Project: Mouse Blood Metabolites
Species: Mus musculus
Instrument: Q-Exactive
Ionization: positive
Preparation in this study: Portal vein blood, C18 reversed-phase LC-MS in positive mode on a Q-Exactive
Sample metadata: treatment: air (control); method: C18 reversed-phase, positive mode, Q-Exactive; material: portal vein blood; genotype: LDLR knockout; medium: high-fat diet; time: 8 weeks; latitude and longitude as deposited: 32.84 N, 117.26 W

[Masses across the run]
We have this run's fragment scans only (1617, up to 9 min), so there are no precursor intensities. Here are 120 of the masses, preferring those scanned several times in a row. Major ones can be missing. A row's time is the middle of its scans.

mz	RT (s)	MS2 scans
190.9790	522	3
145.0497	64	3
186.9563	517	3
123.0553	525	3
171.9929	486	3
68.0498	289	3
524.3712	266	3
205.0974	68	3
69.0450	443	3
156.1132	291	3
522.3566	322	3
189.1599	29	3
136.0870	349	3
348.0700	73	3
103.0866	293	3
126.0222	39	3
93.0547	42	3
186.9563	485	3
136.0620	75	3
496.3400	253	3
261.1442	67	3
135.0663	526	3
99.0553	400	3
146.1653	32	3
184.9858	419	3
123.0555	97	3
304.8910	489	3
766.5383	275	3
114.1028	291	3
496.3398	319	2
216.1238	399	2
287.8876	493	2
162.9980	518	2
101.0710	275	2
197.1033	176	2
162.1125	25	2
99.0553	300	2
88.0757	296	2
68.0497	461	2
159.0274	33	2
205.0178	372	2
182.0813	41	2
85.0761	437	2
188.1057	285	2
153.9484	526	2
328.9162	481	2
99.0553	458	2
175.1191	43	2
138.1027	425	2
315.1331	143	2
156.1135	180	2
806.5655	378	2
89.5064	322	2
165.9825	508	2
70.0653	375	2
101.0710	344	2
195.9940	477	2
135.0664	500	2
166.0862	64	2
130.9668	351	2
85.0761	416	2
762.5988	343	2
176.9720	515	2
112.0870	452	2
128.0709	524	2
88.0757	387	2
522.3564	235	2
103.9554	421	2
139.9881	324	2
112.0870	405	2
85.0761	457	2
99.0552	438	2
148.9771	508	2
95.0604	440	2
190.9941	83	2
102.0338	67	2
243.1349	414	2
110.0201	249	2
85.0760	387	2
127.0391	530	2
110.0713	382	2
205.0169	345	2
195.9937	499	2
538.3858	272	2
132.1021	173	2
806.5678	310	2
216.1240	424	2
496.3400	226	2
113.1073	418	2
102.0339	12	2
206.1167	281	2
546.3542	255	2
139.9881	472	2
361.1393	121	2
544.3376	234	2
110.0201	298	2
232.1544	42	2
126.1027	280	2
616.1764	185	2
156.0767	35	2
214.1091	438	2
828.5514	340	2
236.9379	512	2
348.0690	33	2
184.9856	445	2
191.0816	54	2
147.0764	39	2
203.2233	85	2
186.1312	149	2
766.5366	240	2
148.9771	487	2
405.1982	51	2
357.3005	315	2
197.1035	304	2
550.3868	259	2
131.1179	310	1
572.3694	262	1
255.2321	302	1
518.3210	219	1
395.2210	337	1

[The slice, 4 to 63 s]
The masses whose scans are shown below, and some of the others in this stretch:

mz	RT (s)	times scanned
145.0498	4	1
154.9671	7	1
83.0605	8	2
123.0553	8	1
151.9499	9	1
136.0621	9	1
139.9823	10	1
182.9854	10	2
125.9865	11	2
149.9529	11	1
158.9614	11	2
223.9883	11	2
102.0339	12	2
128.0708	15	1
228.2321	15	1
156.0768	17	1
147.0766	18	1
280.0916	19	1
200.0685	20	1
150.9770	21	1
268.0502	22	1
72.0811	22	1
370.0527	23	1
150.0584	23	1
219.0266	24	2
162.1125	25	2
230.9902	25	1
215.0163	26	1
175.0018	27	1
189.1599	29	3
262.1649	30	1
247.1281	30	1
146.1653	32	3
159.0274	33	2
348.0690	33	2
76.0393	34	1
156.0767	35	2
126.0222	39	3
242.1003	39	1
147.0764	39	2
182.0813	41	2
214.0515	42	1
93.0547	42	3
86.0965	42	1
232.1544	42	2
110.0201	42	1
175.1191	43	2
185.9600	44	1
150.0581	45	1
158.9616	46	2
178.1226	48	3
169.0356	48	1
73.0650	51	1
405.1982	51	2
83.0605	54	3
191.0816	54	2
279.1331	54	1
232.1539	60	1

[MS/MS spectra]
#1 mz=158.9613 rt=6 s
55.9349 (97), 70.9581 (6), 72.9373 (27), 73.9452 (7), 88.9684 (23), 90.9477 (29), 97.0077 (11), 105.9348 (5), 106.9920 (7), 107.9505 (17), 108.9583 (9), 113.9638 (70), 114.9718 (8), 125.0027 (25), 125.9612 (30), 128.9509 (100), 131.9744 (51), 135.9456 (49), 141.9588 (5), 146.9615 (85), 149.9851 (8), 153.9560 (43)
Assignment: Reads as salt cluster ion. Estimated probability 0.80.

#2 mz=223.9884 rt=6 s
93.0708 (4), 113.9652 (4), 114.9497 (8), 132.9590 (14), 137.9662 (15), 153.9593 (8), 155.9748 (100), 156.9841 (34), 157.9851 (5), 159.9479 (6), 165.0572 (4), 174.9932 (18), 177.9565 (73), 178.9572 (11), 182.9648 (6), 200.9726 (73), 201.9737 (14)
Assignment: Reads as inorganic or metal-containing ion. Estimated probability 0.80.

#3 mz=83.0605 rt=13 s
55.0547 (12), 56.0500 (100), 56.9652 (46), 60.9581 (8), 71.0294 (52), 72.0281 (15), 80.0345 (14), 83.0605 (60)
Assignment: Ion formula C4H7N2+; adduct and structure open. A better scan would help confirm this.

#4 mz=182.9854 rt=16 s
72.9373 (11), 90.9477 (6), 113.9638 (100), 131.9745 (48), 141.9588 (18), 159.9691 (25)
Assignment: Reads as inorganic or metal-containing ion. Estimated probability 0.80.

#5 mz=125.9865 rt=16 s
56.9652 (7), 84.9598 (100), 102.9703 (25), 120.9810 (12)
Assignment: Probably not a sample metabolite as such: calcium adduct ion, CaC3H4NO2+. Estimated probability 0.65.

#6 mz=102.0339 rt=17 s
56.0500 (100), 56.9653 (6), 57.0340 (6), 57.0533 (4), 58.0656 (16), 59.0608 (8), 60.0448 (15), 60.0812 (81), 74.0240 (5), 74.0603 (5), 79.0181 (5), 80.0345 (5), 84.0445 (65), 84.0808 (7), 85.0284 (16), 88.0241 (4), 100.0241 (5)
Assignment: Unknown.

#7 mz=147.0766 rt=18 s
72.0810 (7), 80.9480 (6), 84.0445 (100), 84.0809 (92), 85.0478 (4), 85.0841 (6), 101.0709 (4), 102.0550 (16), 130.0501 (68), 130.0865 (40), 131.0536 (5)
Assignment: [M+H]+ of C5H10N2O3, probably Glutamine, NC(=O)CCC(N)C(=O)O. Estimated probability 0.89. Class: Carboxylic acids and derivatives.
Assigned peaks:
- m/z 72.0810 C4H10N+ (CHNO3 lost)
- m/z 84.0445 C4H6NO+ (CH5NO2 lost)
- m/z 101.0709 C4H9N2O+ (CH2O2 lost)
- m/z 102.0550 C4H8NO2+ (CH3NO lost)
- m/z 130.0501 C5H8NO3+ (NH3 lost)
Possible structures for C5H10N2O3 [M+H]+ (probability):
- Glutamine, NC(=O)CCC(N)C(=O)O (89%)
- something else (11%)

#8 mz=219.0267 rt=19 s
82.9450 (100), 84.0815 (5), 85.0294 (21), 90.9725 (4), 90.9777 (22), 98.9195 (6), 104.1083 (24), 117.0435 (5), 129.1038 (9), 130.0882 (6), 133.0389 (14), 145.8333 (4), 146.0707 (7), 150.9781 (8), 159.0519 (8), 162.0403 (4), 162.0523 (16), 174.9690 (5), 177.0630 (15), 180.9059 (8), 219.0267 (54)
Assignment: Low-mass fragments fit 85.0294 C4H5O2+.

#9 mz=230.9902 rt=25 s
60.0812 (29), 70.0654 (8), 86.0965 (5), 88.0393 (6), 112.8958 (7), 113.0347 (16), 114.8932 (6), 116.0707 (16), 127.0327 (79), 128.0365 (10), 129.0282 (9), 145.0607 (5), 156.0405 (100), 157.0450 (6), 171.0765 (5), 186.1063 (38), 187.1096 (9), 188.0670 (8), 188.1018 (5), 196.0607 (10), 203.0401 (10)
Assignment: No confident match or formula.

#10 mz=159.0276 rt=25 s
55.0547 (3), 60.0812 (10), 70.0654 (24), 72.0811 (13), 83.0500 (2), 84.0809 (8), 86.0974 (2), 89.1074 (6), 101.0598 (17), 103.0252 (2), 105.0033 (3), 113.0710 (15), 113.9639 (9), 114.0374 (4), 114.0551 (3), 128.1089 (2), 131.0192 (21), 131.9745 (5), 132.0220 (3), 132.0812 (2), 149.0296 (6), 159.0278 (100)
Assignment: Ion formula probably C5H4N4NaO+. Another ion of the same compound would help confirm this. Much of the strong signal is not assigned to this ion.

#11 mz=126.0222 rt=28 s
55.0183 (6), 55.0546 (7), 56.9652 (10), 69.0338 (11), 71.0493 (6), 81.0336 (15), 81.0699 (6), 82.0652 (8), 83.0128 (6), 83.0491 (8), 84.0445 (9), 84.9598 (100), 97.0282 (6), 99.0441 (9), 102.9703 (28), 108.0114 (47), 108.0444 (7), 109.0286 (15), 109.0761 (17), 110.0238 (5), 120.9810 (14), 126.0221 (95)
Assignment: Ion formula C2H8NO3S+; adduct and structure open. Much of the strong signal is not assigned to this ion.

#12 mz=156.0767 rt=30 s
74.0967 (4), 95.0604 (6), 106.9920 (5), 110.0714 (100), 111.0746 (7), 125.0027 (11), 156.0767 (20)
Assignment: [M+H]+ of C6H9N3O2, probably histidine, NC(Cc1c[nH]cn1)C(=O)O. Estimated probability 0.89. Class: Carboxylic acids and derivatives.
Assigned peaks:
- m/z 95.0604 C5H7N2+ (CH3NO2 lost)
- m/z 110.0714 C5H8N3+ histidine immonium
- m/z 156.0767 C6H10N3O2+ precursor
Possible structures for C6H9N3O2 [M+H]+ (probability):
- histidine, NC(Cc1c[nH]cn1)C(=O)O (89%)
- something else (11%)

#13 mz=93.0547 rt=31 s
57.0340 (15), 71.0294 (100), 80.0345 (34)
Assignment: Ion formula C3H9O3+; adduct and structure open. Much of the strong signal is not assigned to this ion.

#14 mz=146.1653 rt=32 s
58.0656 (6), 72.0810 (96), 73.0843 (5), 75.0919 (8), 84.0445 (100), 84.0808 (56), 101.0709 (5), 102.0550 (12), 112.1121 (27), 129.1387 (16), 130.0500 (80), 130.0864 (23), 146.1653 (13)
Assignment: Ion formula C7H20N3+; adduct and structure open. Much of the strong signal is not assigned to this ion.

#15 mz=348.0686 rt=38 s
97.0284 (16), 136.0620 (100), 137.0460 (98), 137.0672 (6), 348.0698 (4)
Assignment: [M+H]+ of C10H14N5O7P, probably adenosine 5'-monophosphate, Nc1ncnc2c1ncn2C1OC(COP(=O)(O)O)C(O)C1O. Estimated probability 0.79. Class: Purine nucleotides.
Assigned peaks:
- m/z 97.0284 C5H5O2+
- m/z 136.0620 C5H6N5+ protonated adenine
- m/z 137.0460 C5H5N4O+
- m/z 348.0698 C10H15N5O7P+ precursor
Possible structures for C10H14N5O7P [M+H]+ (probability):
- adenosine 5'-monophosphate, Nc1ncnc2c1ncn2C1OC(COP(=O)(O)O)C(O)C1O (79%)
- 3'-AMP, Nc1ncnc2c1ncn2C1OC(CO)C(OP(=O)(O)O)C1O (3%)
- something else (18%)

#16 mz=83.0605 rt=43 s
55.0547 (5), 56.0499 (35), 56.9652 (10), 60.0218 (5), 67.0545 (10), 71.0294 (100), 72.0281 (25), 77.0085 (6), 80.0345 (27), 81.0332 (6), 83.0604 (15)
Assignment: Ion formula C4H7N2+; adduct and structure open. May be an in-source fragment. Much of the strong signal is not assigned to this ion.

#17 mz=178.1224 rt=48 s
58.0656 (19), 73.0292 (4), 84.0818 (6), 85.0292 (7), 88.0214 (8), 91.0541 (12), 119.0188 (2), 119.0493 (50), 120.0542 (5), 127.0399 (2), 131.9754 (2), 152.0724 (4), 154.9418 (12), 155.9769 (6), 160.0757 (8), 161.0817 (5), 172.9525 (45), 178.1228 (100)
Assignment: Ion formula C11H16NO+; adduct and structure open.

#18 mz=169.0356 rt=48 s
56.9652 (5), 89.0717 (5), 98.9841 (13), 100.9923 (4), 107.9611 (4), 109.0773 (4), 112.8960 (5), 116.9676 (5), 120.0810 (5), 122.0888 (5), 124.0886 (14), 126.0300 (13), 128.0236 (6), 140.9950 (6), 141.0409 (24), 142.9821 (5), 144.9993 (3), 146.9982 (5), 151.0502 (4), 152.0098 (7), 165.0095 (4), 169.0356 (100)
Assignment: [M+H]+ of C5H4N4O3; best candidate, uncertain: Uric acid, O=c1[nH]c(=O)c2[nH]c(O)nc2[nH]1.

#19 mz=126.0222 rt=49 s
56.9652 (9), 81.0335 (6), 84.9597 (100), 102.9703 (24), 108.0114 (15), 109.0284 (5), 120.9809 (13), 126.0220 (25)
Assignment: Ion formula C2H8NO3S+; adduct and structure open. Much of the strong signal is not assigned to this ion.

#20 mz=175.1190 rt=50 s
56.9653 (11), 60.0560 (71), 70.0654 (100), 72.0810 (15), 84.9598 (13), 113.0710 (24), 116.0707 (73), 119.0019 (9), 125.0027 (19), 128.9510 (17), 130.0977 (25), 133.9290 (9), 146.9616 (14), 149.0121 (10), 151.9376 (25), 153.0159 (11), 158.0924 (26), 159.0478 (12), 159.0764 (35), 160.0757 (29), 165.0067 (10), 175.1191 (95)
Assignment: [M+H]+ of C6H14N4O2, probably Arginine, NC(N)=NCCCC(N)C(=O)O. Estimated probability 0.80. Class: Carboxylic acids and derivatives.
Assigned peaks:
- m/z 70.0654 C4H8N+
- m/z 72.0810 C4H10N+
- m/z 113.0710 C5H9N2O+ (CH6N2O lost)
- m/z 116.0707 C5H10NO2+ (piece *CCCC(N)C(=O)O)
- m/z 130.0977 C5H12N3O+ (CH3NO lost)
- m/z 158.0924 C6H12N3O2+ (NH3 lost)
- m/z 175.1191 C6H15N4O2+ precursor
Possible structures for C6H14N4O2 [M+H]+ (probability):
- Arginine, NC(N)=NCCCC(N)C(=O)O (80%)
- something else (20%)

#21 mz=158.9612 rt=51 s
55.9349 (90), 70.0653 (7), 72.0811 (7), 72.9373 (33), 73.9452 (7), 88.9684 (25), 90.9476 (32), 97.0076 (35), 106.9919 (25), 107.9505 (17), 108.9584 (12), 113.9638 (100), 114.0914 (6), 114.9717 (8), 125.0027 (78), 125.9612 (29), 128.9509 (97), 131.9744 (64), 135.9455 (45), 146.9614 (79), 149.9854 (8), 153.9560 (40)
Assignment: Reads as inorganic or metal-containing ion. Estimated probability 0.80.

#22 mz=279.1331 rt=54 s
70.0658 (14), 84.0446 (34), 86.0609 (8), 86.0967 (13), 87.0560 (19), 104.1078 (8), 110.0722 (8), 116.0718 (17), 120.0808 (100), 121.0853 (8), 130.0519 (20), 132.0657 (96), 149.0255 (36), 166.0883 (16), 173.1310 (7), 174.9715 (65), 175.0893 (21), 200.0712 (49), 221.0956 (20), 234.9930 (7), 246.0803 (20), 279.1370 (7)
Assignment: Low-mass fragments fit 132.0657 C5H10NO3+, 120.0808 C8H10N+, 116.0718 C5H10NO2+, 104.1078 C5H14NO+, 87.0560 C3H7N2O+, 86.0967 C5H12N+, 86.0609 C4H8NO+, 84.0446 C4H6NO+, 70.0658 C4H8N+.

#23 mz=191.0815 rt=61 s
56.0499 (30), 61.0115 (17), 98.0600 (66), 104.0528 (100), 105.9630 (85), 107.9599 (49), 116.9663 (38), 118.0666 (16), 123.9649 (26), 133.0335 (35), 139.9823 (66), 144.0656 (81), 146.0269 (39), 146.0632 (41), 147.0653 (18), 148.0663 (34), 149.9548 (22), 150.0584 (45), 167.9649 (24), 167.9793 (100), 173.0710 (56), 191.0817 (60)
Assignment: Ion formula probably C10H11N2O2+. Much of the strong signal is not assigned to this ion.

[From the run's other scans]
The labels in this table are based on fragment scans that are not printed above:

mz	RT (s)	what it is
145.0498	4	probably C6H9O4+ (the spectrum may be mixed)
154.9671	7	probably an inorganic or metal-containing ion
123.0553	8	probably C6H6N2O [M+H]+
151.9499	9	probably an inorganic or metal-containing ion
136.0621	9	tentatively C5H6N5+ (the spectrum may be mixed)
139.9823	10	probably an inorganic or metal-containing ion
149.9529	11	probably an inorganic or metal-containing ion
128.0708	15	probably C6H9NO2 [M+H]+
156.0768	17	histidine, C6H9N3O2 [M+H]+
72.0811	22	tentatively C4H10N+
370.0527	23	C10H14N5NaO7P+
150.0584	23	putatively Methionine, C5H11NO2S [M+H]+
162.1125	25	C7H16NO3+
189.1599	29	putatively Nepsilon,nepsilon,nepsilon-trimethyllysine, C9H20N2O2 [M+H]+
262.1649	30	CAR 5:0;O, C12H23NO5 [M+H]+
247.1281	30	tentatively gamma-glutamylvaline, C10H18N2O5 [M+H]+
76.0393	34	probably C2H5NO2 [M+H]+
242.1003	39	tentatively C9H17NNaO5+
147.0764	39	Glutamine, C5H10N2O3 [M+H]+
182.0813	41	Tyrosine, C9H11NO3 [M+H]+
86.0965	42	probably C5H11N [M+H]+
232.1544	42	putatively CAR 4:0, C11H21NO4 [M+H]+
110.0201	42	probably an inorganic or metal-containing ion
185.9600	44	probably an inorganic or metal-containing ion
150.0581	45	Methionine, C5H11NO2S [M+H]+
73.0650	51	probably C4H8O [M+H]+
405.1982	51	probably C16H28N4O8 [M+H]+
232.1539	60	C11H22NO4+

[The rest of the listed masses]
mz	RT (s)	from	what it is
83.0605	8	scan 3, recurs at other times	probably C4H7N2+ (perhaps background, or a peak's tail)
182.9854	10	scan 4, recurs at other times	probably an inorganic or metal-containing ion (perhaps background, or a peak's tail)
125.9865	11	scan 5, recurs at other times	probably a calcium adduct ion (perhaps background, or a peak's tail)
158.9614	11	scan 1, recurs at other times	probably a salt cluster ion (perhaps background, or a peak's tail)
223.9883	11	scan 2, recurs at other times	probably an inorganic or metal-containing ion (perhaps background, or a peak's tail)
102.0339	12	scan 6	unassigned
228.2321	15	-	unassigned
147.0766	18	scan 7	likely Glutamine, C5H10N2O3 [M+H]+
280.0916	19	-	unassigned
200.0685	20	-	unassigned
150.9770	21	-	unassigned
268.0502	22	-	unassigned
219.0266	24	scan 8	unassigned
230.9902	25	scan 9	unassigned
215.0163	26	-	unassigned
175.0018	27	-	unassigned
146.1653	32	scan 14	probably C7H20N3+ (the spectrum may be mixed)
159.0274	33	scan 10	tentatively C5H4N4NaO+ (the spectrum may be mixed)
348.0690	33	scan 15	likely adenosine 5'-monophosphate, C10H14N5O7P [M+H]+
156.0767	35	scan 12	likely histidine, C6H9N3O2 [M+H]+
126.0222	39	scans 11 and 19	probably C2H8NO3S+ (the spectrum may be mixed)
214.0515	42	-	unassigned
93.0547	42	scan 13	probably C3H9O3+ (the spectrum may be mixed)
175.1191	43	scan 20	likely Arginine, C6H14N4O2 [M+H]+
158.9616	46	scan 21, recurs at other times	probably an inorganic or metal-containing ion (perhaps background, or a peak's tail)
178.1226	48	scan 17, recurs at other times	probably C11H16NO+ (perhaps background, or a peak's tail)
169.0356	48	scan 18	tentatively Uric acid, C5H4N4O3 [M+H]+
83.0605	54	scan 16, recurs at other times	probably C4H7N2+ (the spectrum may be mixed) (perhaps background, or a peak's tail)
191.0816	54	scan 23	tentatively C10H11N2O2+ (the spectrum may be mixed)
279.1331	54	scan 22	unassigned